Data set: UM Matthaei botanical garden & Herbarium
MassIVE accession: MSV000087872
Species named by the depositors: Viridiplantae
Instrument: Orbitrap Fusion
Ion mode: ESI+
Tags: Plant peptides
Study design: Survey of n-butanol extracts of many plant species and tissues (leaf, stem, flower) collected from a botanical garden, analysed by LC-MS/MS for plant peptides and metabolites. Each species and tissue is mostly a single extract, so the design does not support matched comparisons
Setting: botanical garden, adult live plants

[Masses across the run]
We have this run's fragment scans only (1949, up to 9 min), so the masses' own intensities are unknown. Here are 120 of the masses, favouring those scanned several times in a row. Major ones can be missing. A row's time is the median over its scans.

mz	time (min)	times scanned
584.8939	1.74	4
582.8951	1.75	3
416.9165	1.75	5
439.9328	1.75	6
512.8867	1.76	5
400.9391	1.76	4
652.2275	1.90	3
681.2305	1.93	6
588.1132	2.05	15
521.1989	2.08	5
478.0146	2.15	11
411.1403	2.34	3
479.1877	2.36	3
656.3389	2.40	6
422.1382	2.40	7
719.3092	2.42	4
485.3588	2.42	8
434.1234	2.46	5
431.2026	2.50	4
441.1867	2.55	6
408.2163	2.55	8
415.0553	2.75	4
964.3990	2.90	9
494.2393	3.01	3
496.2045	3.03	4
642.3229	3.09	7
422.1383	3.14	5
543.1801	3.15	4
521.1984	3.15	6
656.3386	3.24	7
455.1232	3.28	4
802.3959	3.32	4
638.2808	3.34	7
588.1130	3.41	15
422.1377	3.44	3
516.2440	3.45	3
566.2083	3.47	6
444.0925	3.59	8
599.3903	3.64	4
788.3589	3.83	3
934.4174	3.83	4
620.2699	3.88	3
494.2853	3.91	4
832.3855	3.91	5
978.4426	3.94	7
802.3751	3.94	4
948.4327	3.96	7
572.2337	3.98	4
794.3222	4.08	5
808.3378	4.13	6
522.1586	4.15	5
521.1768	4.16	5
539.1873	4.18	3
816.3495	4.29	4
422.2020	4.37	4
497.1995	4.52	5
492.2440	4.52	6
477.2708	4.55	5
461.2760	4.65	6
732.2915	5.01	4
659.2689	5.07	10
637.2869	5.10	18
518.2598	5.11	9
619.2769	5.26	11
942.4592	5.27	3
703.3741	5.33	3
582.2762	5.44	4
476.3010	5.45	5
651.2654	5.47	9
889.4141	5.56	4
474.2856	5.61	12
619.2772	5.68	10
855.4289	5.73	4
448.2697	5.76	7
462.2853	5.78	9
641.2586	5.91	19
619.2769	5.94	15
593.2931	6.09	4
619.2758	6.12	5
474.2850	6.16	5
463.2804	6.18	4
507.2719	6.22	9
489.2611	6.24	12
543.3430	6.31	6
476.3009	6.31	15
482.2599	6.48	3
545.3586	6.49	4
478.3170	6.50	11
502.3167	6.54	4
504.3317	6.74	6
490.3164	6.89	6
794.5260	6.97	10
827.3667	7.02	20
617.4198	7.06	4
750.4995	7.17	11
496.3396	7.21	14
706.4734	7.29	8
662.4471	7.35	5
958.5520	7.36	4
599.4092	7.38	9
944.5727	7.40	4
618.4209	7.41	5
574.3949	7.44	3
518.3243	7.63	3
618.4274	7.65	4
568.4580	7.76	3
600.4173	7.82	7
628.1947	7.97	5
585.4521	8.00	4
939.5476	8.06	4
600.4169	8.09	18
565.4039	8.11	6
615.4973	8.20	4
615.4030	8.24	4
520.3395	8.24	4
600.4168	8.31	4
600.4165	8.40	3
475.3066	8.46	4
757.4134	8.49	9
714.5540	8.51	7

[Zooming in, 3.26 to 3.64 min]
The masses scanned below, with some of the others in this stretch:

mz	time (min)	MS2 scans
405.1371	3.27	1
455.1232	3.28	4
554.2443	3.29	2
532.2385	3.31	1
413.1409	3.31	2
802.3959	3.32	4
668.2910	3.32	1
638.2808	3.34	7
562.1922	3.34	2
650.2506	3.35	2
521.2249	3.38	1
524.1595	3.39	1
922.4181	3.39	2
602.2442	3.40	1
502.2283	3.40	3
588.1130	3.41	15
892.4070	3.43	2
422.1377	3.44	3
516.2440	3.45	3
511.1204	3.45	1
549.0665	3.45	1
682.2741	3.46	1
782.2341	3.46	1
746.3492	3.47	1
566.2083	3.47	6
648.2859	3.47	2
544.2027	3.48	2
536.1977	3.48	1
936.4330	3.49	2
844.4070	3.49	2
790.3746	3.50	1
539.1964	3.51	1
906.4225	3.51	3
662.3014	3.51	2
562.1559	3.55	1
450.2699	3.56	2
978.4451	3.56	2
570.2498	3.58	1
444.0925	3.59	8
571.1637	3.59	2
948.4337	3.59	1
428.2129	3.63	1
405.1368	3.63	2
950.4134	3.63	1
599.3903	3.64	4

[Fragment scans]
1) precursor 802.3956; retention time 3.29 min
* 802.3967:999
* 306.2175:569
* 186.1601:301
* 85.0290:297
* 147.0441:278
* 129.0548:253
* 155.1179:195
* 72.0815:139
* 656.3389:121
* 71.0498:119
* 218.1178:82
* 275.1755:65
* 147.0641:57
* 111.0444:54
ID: Precursor loses C6H10O4 to 656.3389. Low-mass fragments fit 155.1179 C8H15N2O+, 129.0548 C6H9O3+, 111.0444 C6H7O2+, 85.0290 C4H5O2+. Formula: undetermined. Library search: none.

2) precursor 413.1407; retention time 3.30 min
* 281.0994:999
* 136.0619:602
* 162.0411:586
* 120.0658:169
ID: Formula C15H20N6O8, ion [M+H]+. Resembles N6-Threonylcarbamoyladenosine (CC(O)C(NC(=O)Nc1ncnc2c1ncn2C1OC(CO)C(O)C1O)C(=O)O) but not peak for peak; possibly an isomer.
Peak assignments: 281.0994 = C10H13N6O4+; 162.0411 = C6H4N5O+; 136.0619 = C5H6N5+; 120.0658 = C4H10NO3+

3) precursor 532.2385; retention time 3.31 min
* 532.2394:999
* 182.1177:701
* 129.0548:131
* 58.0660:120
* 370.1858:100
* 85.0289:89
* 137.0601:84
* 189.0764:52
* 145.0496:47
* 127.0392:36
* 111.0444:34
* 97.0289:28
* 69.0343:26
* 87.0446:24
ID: Best ion formula, uncertain: C24H38NO12+. Estimated probability 0.70.
Peak assignments: 532.2394 = C24H38NO12+ precursor; 370.1858 = C18H28NO7+; 189.0764 = C8H13O5+; 182.1177 = C10H16NO2+; 145.0496 = C6H9O4+; 137.0601 = C8H9O2+; 129.0548 = C6H9O3+; 127.0392 = C6H7O3+; 111.0444 = C6H7O2+; 85.0289 = C4H5O2+; 58.0660 = C3H8N+
Possible structures for C24H34O12 [M+NH4]+ (probability): C=CCc1ccc(OC2OC(COC3OC(C)C(O)C(OC(C)=O)C3O)C(O)C(O)C2O)c(OC)c1 (0.12); other (0.88)

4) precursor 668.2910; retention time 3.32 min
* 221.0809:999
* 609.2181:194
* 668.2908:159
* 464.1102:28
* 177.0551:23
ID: Best ion formula, uncertain: C32H46NO14+. Estimated probability 0.84.
Peak assignments: 668.2908 = C32H46NO14+ precursor; 609.2181 = C29H37O14+; 221.0809 = C12H13O4+

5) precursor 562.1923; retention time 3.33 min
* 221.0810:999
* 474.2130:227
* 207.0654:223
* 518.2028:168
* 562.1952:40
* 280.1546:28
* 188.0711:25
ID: Best ion formula, uncertain: C27H32NO12+. Estimated probability 0.88.
Peak assignments: 562.1952 = C27H32NO12+ precursor; 518.2028 = C26H32NO10+; 474.2130 = C25H32NO8+; 221.0810 = C12H13O4+; 207.0654 = C11H11O4+

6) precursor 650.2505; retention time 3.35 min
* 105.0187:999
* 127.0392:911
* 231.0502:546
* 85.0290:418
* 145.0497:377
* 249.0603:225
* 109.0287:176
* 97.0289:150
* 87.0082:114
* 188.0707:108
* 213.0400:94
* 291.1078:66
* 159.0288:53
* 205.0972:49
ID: Likely formula C24H40O19 ([M+NH4]+, ion C24H44NO19+). Estimated probability 0.98. Likely class: Organooxygen compounds.
Peak assignments: 291.1078 = C12H19O8+; 249.0603 = C9H13O8+; 231.0502 = C9H11O7+; 213.0400 = C9H9O6+; 188.0707 = C11H10NO2+; 159.0288 = C6H7O5+; 145.0497 = C6H9O4+; 127.0392 = C6H7O3+; 109.0287 = C6H5O2+; 105.0187 = C3H5O4+; 97.0289 = C5H5O2+; 87.0082 = C3H3O3+; 85.0290 = C4H5O2+

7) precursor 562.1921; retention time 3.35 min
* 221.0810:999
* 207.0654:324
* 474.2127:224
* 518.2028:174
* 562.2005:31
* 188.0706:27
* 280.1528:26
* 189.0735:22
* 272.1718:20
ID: Best ion formula, uncertain: C27H32NO12+. Estimated probability 0.88.
Peak assignments: 518.2028 = C26H32NO10+; 474.2127 = C25H32NO8+; 221.0810 = C12H13O4+; 207.0654 = C11H11O4+

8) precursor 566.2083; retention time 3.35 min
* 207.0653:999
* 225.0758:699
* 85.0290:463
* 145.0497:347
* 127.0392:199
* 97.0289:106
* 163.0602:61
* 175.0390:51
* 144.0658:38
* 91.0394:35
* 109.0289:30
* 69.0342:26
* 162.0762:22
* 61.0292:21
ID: Likely formula C23H32O15 ([M+NH4]+, ion C23H36NO15+). Estimated probability 1.00. Likely class: Organooxygen compounds.
Peak assignments: 225.0758 = C11H13O5+; 207.0653 = C11H11O4+; 175.0390 = C10H7O3+; 163.0602 = C6H11O5+; 145.0497 = C6H9O4+; 127.0392 = C6H7O3+; 97.0289 = C5H5O2+; 85.0290 = C4H5O2+
Possible structures for C23H32O15 [M+NH4]+ (probability): COc1cc(C=CC(=O)O)cc(OC)c1OC1OC(COC2OC(CO)C(O)C(O)C2O)C(O)C(O)C1O (in silico) (0.15); COc1cc(C=CC(=O)O)cc(OC)c1OC1OC(CO)C(O)C(O)C1OC1OC(CO)C(O)C(O)C1O (in silico) (0.03); other (0.82)

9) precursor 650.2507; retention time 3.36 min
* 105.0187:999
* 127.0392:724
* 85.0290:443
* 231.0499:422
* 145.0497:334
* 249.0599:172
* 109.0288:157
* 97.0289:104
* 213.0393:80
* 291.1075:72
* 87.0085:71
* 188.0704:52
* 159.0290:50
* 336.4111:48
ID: Likely formula C24H40O19 ([M+NH4]+, ion C24H44NO19+). Estimated probability 0.98. Likely class: Organooxygen compounds.
Peak assignments: 291.1075 = C12H19O8+; 231.0499 = C9H11O7+; 213.0393 = C9H9O6+; 188.0704 = C11H10NO2+; 159.0290 = C6H7O5+; 145.0497 = C6H9O4+; 127.0392 = C6H7O3+; 109.0288 = C6H5O2+; 105.0187 = C3H5O4+; 97.0289 = C5H5O2+; 87.0085 = C3H3O3+; 85.0290 = C4H5O2+

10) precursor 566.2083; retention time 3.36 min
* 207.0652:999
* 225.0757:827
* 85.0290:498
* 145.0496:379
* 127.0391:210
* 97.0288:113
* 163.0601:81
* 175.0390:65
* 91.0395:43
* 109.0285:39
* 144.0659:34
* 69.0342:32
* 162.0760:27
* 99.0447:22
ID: Likely formula C23H32O15 ([M+NH4]+, ion C23H36NO15+). Estimated probability 1.00. Likely class: Organooxygen compounds.
Peak assignments: 225.0757 = C11H13O5+; 207.0652 = C11H11O4+; 175.0390 = C10H7O3+; 163.0601 = C6H11O5+; 145.0496 = C6H9O4+; 127.0391 = C6H7O3+; 97.0288 = C5H5O2+; 91.0395 = C3H7O3+; 85.0290 = C4H5O2+
Possible structures for C23H32O15 [M+NH4]+ (probability): COc1cc(C=CC(=O)O)cc(OC)c1OC1OC(COC2OC(CO)C(O)C(O)C2O)C(O)C(O)C1O (in silico) (0.15); COc1cc(C=CC(=O)O)cc(OC)c1OC1OC(CO)C(O)C(O)C1OC1OC(CO)C(O)C(O)C1O (in silico) (0.03); other (0.82)

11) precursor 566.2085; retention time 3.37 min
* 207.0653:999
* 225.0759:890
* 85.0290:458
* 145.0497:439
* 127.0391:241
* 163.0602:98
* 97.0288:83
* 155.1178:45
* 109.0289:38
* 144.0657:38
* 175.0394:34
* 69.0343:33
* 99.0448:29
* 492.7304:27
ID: Likely formula C23H32O15 ([M+NH4]+, ion C23H36NO15+). Estimated probability 1.00. Likely class: Organooxygen compounds.
Peak assignments: 225.0759 = C11H13O5+; 207.0653 = C11H11O4+; 163.0602 = C6H11O5+; 145.0497 = C6H9O4+; 127.0391 = C6H7O3+; 97.0288 = C5H5O2+; 85.0290 = C4H5O2+
Possible structures for C23H32O15 [M+NH4]+ (probability): COc1cc(C=CC(=O)O)cc(OC)c1OC1OC(COC2OC(CO)C(O)C(O)C2O)C(O)C(O)C1O (in silico) (0.15); COc1cc(C=CC(=O)O)cc(OC)c1OC1OC(CO)C(O)C(O)C1OC1OC(CO)C(O)C(O)C1O (in silico) (0.03); other (0.82)

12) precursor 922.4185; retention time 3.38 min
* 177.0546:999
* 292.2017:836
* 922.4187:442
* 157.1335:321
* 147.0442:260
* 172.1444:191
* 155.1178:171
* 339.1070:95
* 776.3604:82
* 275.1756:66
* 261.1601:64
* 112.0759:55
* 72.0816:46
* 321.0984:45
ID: Low-mass fragments fit 172.1444 C8H18N3O+, 157.1335 C8H17N2O+, 155.1178 C8H15N2O+, 112.0759 C6H10NO+. Formula: undetermined. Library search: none.

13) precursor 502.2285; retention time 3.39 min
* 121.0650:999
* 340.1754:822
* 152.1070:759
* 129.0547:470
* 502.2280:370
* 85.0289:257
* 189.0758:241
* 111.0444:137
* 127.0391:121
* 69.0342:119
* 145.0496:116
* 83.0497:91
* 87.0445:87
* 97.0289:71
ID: Likely formula C23H35NO11 ([M+H]+, ion C23H36NO11+). Estimated probability 0.98. Likely class: Organooxygen compounds.
Peak assignments: 502.2280 = C23H36NO11+ precursor; 340.1754 = C17H26NO6+; 189.0758 = C8H13O5+; 152.1070 = C9H14NO+; 145.0496 = C6H9O4+; 129.0547 = C6H9O3+; 127.0391 = C6H7O3+; 121.0650 = C8H9O+; 111.0444 = C6H7O2+; 97.0289 = C5H5O2+; 87.0445 = C4H7O2+; 85.0289 = C4H5O2+; 83.0497 = C5H7O+; 69.0342 = C4H5O+

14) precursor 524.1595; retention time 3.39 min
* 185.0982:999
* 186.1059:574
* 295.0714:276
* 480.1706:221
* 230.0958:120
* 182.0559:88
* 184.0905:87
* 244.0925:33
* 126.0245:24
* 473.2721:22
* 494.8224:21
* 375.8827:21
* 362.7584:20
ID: Best ion formula, uncertain: C25H26N5O6S+. Estimated probability 0.53.
Peak assignments: 480.1706 = C24H26N5O4S+; 230.0958 = C9H16N3O2S+; 186.1059 = C8H16N3S+; 184.0905 = C8H14N3S+; 182.0559 = C7H8N3O3+

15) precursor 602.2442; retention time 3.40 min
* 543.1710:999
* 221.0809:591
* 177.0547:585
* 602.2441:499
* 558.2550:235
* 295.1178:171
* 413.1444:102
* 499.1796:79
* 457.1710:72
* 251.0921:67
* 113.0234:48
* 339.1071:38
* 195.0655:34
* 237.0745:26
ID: Best ion formula, uncertain: C27H40NO14+. Estimated probability 0.81.
Peak assignments: 602.2441 = C27H40NO14+ precursor; 558.2550 = C26H40NO12+; 543.1710 = C24H31O14+; 457.1710 = C21H29O11+; 413.1444 = C19H25O10+; 295.1178 = C15H19O6+; 251.0921 = C13H15O5+; 221.0809 = C12H13O4+; 177.0547 = C10H9O3+; 113.0234 = C5H5O3+

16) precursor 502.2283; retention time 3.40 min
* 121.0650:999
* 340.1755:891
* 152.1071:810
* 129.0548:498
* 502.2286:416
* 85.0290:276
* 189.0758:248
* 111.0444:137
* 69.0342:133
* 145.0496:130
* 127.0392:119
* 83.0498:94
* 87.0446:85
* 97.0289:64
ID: Likely formula C23H35NO11 ([M+H]+, ion C23H36NO11+). Estimated probability 0.98. Likely class: Organooxygen compounds.
Peak assignments: 502.2286 = C23H36NO11+ precursor; 340.1755 = C17H26NO6+; 189.0758 = C8H13O5+; 152.1071 = C9H14NO+; 145.0496 = C6H9O4+; 129.0548 = C6H9O3+; 127.0392 = C6H7O3+; 121.0650 = C8H9O+; 111.0444 = C6H7O2+; 97.0289 = C5H5O2+; 87.0446 = C4H7O2+; 85.0290 = C4H5O2+; 83.0498 = C5H7O+; 69.0342 = C4H5O+

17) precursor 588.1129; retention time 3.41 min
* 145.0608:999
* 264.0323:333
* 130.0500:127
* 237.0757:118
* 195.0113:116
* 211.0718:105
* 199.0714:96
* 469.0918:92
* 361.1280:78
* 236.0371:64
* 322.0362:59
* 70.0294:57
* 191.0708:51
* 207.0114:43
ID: Best ion formula, uncertain: C22H26N3O14S+. Estimated probability 0.53.
Peak assignments: 469.0918 = C19H21N2O10S+; 361.1280 = C19H21O7+; 322.0362 = C5H12N3O13+; 237.0757 = C12H13O5+; 211.0718 = C9H11N2O4+; 207.0114 = C10H7O3S+; 199.0714 = C8H11N2O4+; 195.0113 = C9H7O3S+; 191.0708 = C11H11O3+; 145.0608 = C5H9N2O3+; 130.0500 = C5H8NO3+; 70.0294 = C3H4NO+

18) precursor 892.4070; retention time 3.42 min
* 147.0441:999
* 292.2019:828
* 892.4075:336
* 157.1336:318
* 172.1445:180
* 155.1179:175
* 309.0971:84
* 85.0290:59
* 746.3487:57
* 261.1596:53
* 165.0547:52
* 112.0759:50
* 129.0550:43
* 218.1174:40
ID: Best ion formula, uncertain: C43H62N3O17+. Estimated probability 0.68.
Peak assignments: 892.4075 = C43H62N3O17+ precursor; 309.0971 = C15H17O7+; 292.2019 = C16H26N3O2+; 261.1596 = C15H21N2O2+; 218.1174 = C13H16NO2+; 172.1445 = C8H18N3O+; 165.0547 = C9H9O3+; 157.1336 = C8H17N2O+; 155.1179 = C8H15N2O+; 147.0441 = C9H7O2+; 129.0550 = C6H9O3+; 112.0759 = C6H10NO+; 85.0290 = C4H5O2+

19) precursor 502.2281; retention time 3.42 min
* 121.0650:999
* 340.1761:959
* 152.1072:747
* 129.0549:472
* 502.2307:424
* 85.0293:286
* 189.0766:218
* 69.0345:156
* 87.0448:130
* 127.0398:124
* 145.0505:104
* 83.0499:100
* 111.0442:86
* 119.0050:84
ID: Likely formula C23H35NO11 ([M+H]+, ion C23H36NO11+). Estimated probability 0.98. Likely class: Organooxygen compounds.
Peak assignments: 502.2307 = C23H36NO11+ precursor; 340.1761 = C17H26NO6+; 189.0766 = C8H13O5+; 152.1072 = C9H14NO+; 145.0505 = C6H9O4+; 129.0549 = C6H9O3+; 127.0398 = C6H7O3+; 121.0650 = C8H9O+; 111.0442 = C6H7O2+; 87.0448 = C4H7O2+; 85.0293 = C4H5O2+; 83.0499 = C5H7O+; 69.0345 = C4H5O+

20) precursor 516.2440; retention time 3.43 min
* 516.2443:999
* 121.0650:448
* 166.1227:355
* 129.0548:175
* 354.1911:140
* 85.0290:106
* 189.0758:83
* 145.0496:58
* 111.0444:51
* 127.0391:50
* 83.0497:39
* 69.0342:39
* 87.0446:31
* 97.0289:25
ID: The ion is C24H38NO11+. Estimated probability 0.91.
Peak assignments: 516.2443 = C24H38NO11+ precursor; 354.1911 = C18H28NO6+; 189.0758 = C8H13O5+; 166.1227 = C10H16NO+; 145.0496 = C6H9O4+; 129.0548 = C6H9O3+; 127.0391 = C6H7O3+; 121.0650 = C8H9O+; 111.0444 = C6H7O2+; 97.0289 = C5H5O2+; 87.0446 = C4H7O2+; 85.0290 = C4H5O2+; 83.0497 = C5H7O+; 69.0342 = C4H5O+

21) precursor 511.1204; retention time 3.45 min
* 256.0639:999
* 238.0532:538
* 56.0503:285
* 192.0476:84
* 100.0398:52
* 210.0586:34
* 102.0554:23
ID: The ion at 256.0639 would be the monomer if this is a proton-bound dimer. Low-mass fragments fit 100.0398 C4H6NO2+. Formula candidates: C22H27N2O8S2+, score 0.14. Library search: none.

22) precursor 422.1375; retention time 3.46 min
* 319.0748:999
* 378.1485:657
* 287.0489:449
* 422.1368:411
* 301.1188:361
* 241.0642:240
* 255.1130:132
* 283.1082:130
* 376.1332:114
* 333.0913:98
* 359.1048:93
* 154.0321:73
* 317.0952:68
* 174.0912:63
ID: Best ion formula, uncertain: C19H24N3O6S+. Estimated probability 0.58.
Peak assignments: 422.1368 = C19H24N3O6S+ precursor; 378.1485 = C18H24N3O4S+; 376.1332 = C18H22N3O4S+; 333.0913 = C16H17N2O4S+; 319.0748 = C15H15N2O4S+; 317.0952 = C16H17N2O3S+; 301.1188 = C16H17N2O4+; 287.0489 = C14H11N2O3S+; 283.1082 = C16H15N2O3+; 255.1130 = C15H15N2O2+; 174.0912 = C11H12NO+; 154.0321 = C7H8NOS+

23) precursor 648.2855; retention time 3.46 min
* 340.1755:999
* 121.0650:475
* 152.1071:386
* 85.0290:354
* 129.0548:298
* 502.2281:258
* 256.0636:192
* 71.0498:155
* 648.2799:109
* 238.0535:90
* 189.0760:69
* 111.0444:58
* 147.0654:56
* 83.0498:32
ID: Likely formula C29H45NO15 ([M+H]+, ion C29H46NO15+). Estimated probability 0.89.
Peak assignments: 648.2799 = C29H46NO15+ precursor; 502.2281 = C23H36NO11+; 340.1755 = C17H26NO6+; 189.0760 = C8H13O5+; 152.1071 = C9H14NO+; 147.0654 = C6H11O4+; 129.0548 = C6H9O3+; 121.0650 = C8H9O+; 111.0444 = C6H7O2+; 85.0290 = C4H5O2+; 71.0498 = C4H7O+

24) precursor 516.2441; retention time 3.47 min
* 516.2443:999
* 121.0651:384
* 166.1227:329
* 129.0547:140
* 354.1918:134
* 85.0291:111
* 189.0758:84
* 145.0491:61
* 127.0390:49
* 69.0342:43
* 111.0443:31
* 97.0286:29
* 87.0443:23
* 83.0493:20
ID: The ion is C24H38NO11+. Estimated probability 0.91.
Peak assignments: 516.2443 = C24H38NO11+ precursor; 354.1918 = C18H28NO6+; 189.0758 = C8H13O5+; 166.1227 = C10H16NO+; 145.0491 = C6H9O4+; 129.0547 = C6H9O3+; 127.0390 = C6H7O3+; 121.0651 = C8H9O+; 111.0443 = C6H7O2+; 97.0286 = C5H5O2+; 87.0443 = C4H7O2+; 85.0291 = C4H5O2+; 83.0493 = C5H7O+; 69.0342 = C4H5O+

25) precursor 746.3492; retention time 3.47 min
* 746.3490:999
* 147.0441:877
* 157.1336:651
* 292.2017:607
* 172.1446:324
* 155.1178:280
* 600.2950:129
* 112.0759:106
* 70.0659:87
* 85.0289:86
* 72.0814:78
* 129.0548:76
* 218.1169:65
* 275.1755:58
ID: Best ion formula, uncertain: C37H52N3O13+. Estimated probability 0.58.
Peak assignments: 746.3490 = C37H52N3O13+ precursor; 600.2950 = C36H42NO7+; 292.2017 = C16H26N3O2+; 275.1755 = C16H23N2O2+; 218.1169 = C13H16NO2+; 172.1446 = C8H18N3O+; 157.1336 = C8H17N2O+; 155.1178 = C8H15N2O+; 147.0441 = C9H7O2+; 129.0548 = C6H9O3+; 112.0759 = C6H10NO+; 85.0289 = C4H5O2+; 72.0814 = C4H10N+; 70.0659 = C4H8N+

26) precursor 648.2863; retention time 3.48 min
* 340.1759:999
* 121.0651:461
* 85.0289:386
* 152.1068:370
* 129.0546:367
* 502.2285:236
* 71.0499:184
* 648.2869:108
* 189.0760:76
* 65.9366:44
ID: Likely formula C29H45NO15 ([M+H]+, ion C29H46NO15+). Estimated probability 0.90. Likely class: Organooxygen compounds.
Peak assignments: 648.2869 = C29H46NO15+ precursor; 502.2285 = C23H36NO11+; 340.1759 = C17H26NO6+; 189.0760 = C8H13O5+; 152.1068 = C9H14NO+; 129.0546 = C6H9O3+; 121.0651 = C8H9O+; 85.0289 = C4H5O2+; 71.0499 = C4H7O+

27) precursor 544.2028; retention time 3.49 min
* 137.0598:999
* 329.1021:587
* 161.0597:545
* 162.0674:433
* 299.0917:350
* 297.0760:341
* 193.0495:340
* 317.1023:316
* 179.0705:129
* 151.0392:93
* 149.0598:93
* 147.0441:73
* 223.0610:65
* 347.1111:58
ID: Likely formula C24H30O13 ([M+NH4]+, ion C24H34NO13+). Estimated probability 0.99.
Peak assignments: 317.1023 = C17H17O6+; 299.0917 = C17H15O5+; 297.0760 = C17H13O5+; 223.0610 = C11H11O5+; 193.0495 = C10H9O4+; 179.0705 = C10H11O3+; 162.0674 = C10H10O2+•; 161.0597 = C10H9O2+; 151.0392 = C8H7O3+; 149.0598 = C9H9O2+; 147.0441 = C9H7O2+; 137.0598 = C8H9O2+

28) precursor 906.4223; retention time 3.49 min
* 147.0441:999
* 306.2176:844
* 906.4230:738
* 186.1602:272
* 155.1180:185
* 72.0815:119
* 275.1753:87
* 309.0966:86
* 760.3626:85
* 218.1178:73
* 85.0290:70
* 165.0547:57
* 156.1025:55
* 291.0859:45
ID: Best ion formula, uncertain: C44H64N3O17+. Estimated probability 0.53.
Peak assignments: 906.4230 = C44H64N3O17+ precursor; 309.0966 = C15H17O7+; 306.2176 = C17H28N3O2+; 291.0859 = C15H15O6+; 275.1753 = C16H23N2O2+; 218.1178 = C13H16NO2+; 186.1602 = C9H20N3O+; 165.0547 = C9H9O3+; 156.1025 = C8H14NO2+; 155.1180 = C8H15N2O+; 147.0441 = C9H7O2+; 85.0290 = C4H5O2+; 72.0815 = C4H10N+

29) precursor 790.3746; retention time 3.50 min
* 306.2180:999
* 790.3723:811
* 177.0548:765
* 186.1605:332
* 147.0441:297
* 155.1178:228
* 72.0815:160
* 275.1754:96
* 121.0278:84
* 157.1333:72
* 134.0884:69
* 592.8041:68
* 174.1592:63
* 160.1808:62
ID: Low-mass fragments fit 160.1808 C8H22N3+, 157.1333 C8H17N2O+, 155.1178 C8H15N2O+. Formula: undetermined. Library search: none.

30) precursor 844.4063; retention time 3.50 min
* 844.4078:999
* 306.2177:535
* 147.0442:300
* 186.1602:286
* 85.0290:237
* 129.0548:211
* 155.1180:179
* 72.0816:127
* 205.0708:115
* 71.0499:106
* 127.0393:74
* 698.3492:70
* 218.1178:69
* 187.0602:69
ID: Precursor loses C6H10O4 to 698.3492. Low-mass fragments fit 155.1180 C8H15N2O+, 129.0548 C6H9O3+, 127.0393 C6H7O3+, 85.0290 C4H5O2+. Formula: undetermined. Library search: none.

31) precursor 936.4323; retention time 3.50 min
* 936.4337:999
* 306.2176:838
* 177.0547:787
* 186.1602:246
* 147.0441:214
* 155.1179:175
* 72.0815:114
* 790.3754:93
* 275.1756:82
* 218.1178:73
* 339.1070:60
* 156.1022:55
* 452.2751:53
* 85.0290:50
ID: Precursor loses C6H10O4 to 790.3754. Low-mass fragments fit 156.1022 C8H14NO2+, 155.1179 C8H15N2O+, 85.0290 C4H5O2+. Formula: undetermined. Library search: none.

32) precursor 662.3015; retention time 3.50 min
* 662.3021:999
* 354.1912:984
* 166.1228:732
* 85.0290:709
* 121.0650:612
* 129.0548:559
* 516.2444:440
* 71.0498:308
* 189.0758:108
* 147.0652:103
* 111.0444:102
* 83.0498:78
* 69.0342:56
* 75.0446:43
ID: Best ion formula, uncertain: C30H48NO15+. This ion alone may not settle the call. Estimated probability 0.71.
Peak assignments: 662.3021 = C30H48NO15+ precursor; 516.2444 = C24H38NO11+; 354.1912 = C18H28NO6+; 189.0758 = C8H13O5+; 166.1228 = C10H16NO+; 147.0652 = C6H11O4+; 129.0548 = C6H9O3+; 121.0650 = C8H9O+; 111.0444 = C6H7O2+; 85.0290 = C4H5O2+; 83.0498 = C5H7O+; 75.0446 = C3H7O2+; 71.0498 = C4H7O+; 69.0342 = C4H5O+

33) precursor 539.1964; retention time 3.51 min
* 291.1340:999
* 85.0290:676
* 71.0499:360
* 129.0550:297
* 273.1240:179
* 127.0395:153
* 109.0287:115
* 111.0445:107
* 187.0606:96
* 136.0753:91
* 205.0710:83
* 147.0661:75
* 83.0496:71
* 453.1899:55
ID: Low-mass fragments fit 129.0550 C6H9O3+, 127.0395 C6H7O3+, 111.0445 C6H7O2+, 109.0287 C6H5O2+, 85.0290 C4H5O2+, 83.0496 C5H7O+. Formula: undetermined. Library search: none.

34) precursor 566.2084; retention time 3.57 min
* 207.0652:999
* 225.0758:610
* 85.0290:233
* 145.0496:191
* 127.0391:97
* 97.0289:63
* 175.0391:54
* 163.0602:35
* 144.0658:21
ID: Level 3: related to the [M+NH4]+ ion of 6-O-Vanilloylsucrose, COc1cc(C(=O)OCC2OC(OC3(CO)OC(CO)C(O)C3O)C(O)C(O)C2O)ccc1O, with +C3H4O (+56.0262 Da). That gives C23H32O15 ([M+NH4]+). The formula is firmer than the structure.
Peak assignments: 225.0758 = C11H13O5+; 207.0652 = C11H11O4+; 127.0391 = C6H7O3+; 97.0289 = C5H5O2+; 85.0290 = C4H5O2+

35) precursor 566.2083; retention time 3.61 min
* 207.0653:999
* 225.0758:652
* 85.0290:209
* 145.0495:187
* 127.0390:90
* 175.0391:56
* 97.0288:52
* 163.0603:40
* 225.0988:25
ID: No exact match. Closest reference: 6-O-Vanilloylsucrose, COc1cc(C(=O)OCC2OC(OC3(CO)OC(CO)C(O)C3O)C(O)C(O)C2O)ccc1O ([M+NH4]+ 510.1817), shifted by +56.0262 (+C3H4O). Likely C23H32O15, observed as [M+NH4]+. The scaffold is a hypothesis.
Peak assignments: 225.0758 = C11H13O5+; 207.0653 = C11H11O4+; 127.0390 = C6H7O3+; 97.0288 = C5H5O2+; 85.0290 = C4H5O2+

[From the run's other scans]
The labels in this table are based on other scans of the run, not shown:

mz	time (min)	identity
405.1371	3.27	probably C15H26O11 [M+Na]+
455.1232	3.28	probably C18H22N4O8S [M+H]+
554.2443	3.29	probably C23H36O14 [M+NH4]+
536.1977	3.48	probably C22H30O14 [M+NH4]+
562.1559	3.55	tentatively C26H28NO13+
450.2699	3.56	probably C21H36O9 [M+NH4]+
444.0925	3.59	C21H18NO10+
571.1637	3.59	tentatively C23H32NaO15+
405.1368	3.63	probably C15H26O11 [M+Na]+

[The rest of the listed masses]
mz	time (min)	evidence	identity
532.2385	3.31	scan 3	tentatively C24H38NO12+
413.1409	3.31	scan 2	tentatively N6-Threonylcarbamoyladenosine or an isomer, C15H20N6O8 [M+H]+
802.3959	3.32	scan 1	unknown
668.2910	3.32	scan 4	tentatively C32H46NO14+
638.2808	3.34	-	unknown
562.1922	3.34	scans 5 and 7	tentatively C27H32NO12+
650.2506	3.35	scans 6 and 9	probably C24H40O19 [M+NH4]+
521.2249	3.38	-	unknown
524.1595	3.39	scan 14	tentatively C25H26N5O6S+
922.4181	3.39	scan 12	unknown
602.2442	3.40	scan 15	tentatively C27H40NO14+
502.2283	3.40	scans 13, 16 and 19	probably C23H35NO11 [M+H]+
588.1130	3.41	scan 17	tentatively C22H26N3O14S+
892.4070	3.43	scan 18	tentatively C43H62N3O17+
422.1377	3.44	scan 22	tentatively C19H24N3O6S+
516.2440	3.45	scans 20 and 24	C24H38NO11+
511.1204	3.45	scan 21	unknown
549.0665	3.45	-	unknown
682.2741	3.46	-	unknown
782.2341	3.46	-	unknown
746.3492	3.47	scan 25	tentatively C37H52N3O13+
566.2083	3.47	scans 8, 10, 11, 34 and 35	probably C23H32O15 [M+NH4]+
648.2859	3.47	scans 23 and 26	probably C29H45NO15 [M+H]+
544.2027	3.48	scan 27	probably C24H30O13 [M+NH4]+
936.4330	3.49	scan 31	unknown
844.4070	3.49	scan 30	unknown
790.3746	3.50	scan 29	unknown
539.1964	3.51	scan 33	unknown
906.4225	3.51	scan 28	tentatively C44H64N3O17+
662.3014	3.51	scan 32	tentatively C30H48NO15+
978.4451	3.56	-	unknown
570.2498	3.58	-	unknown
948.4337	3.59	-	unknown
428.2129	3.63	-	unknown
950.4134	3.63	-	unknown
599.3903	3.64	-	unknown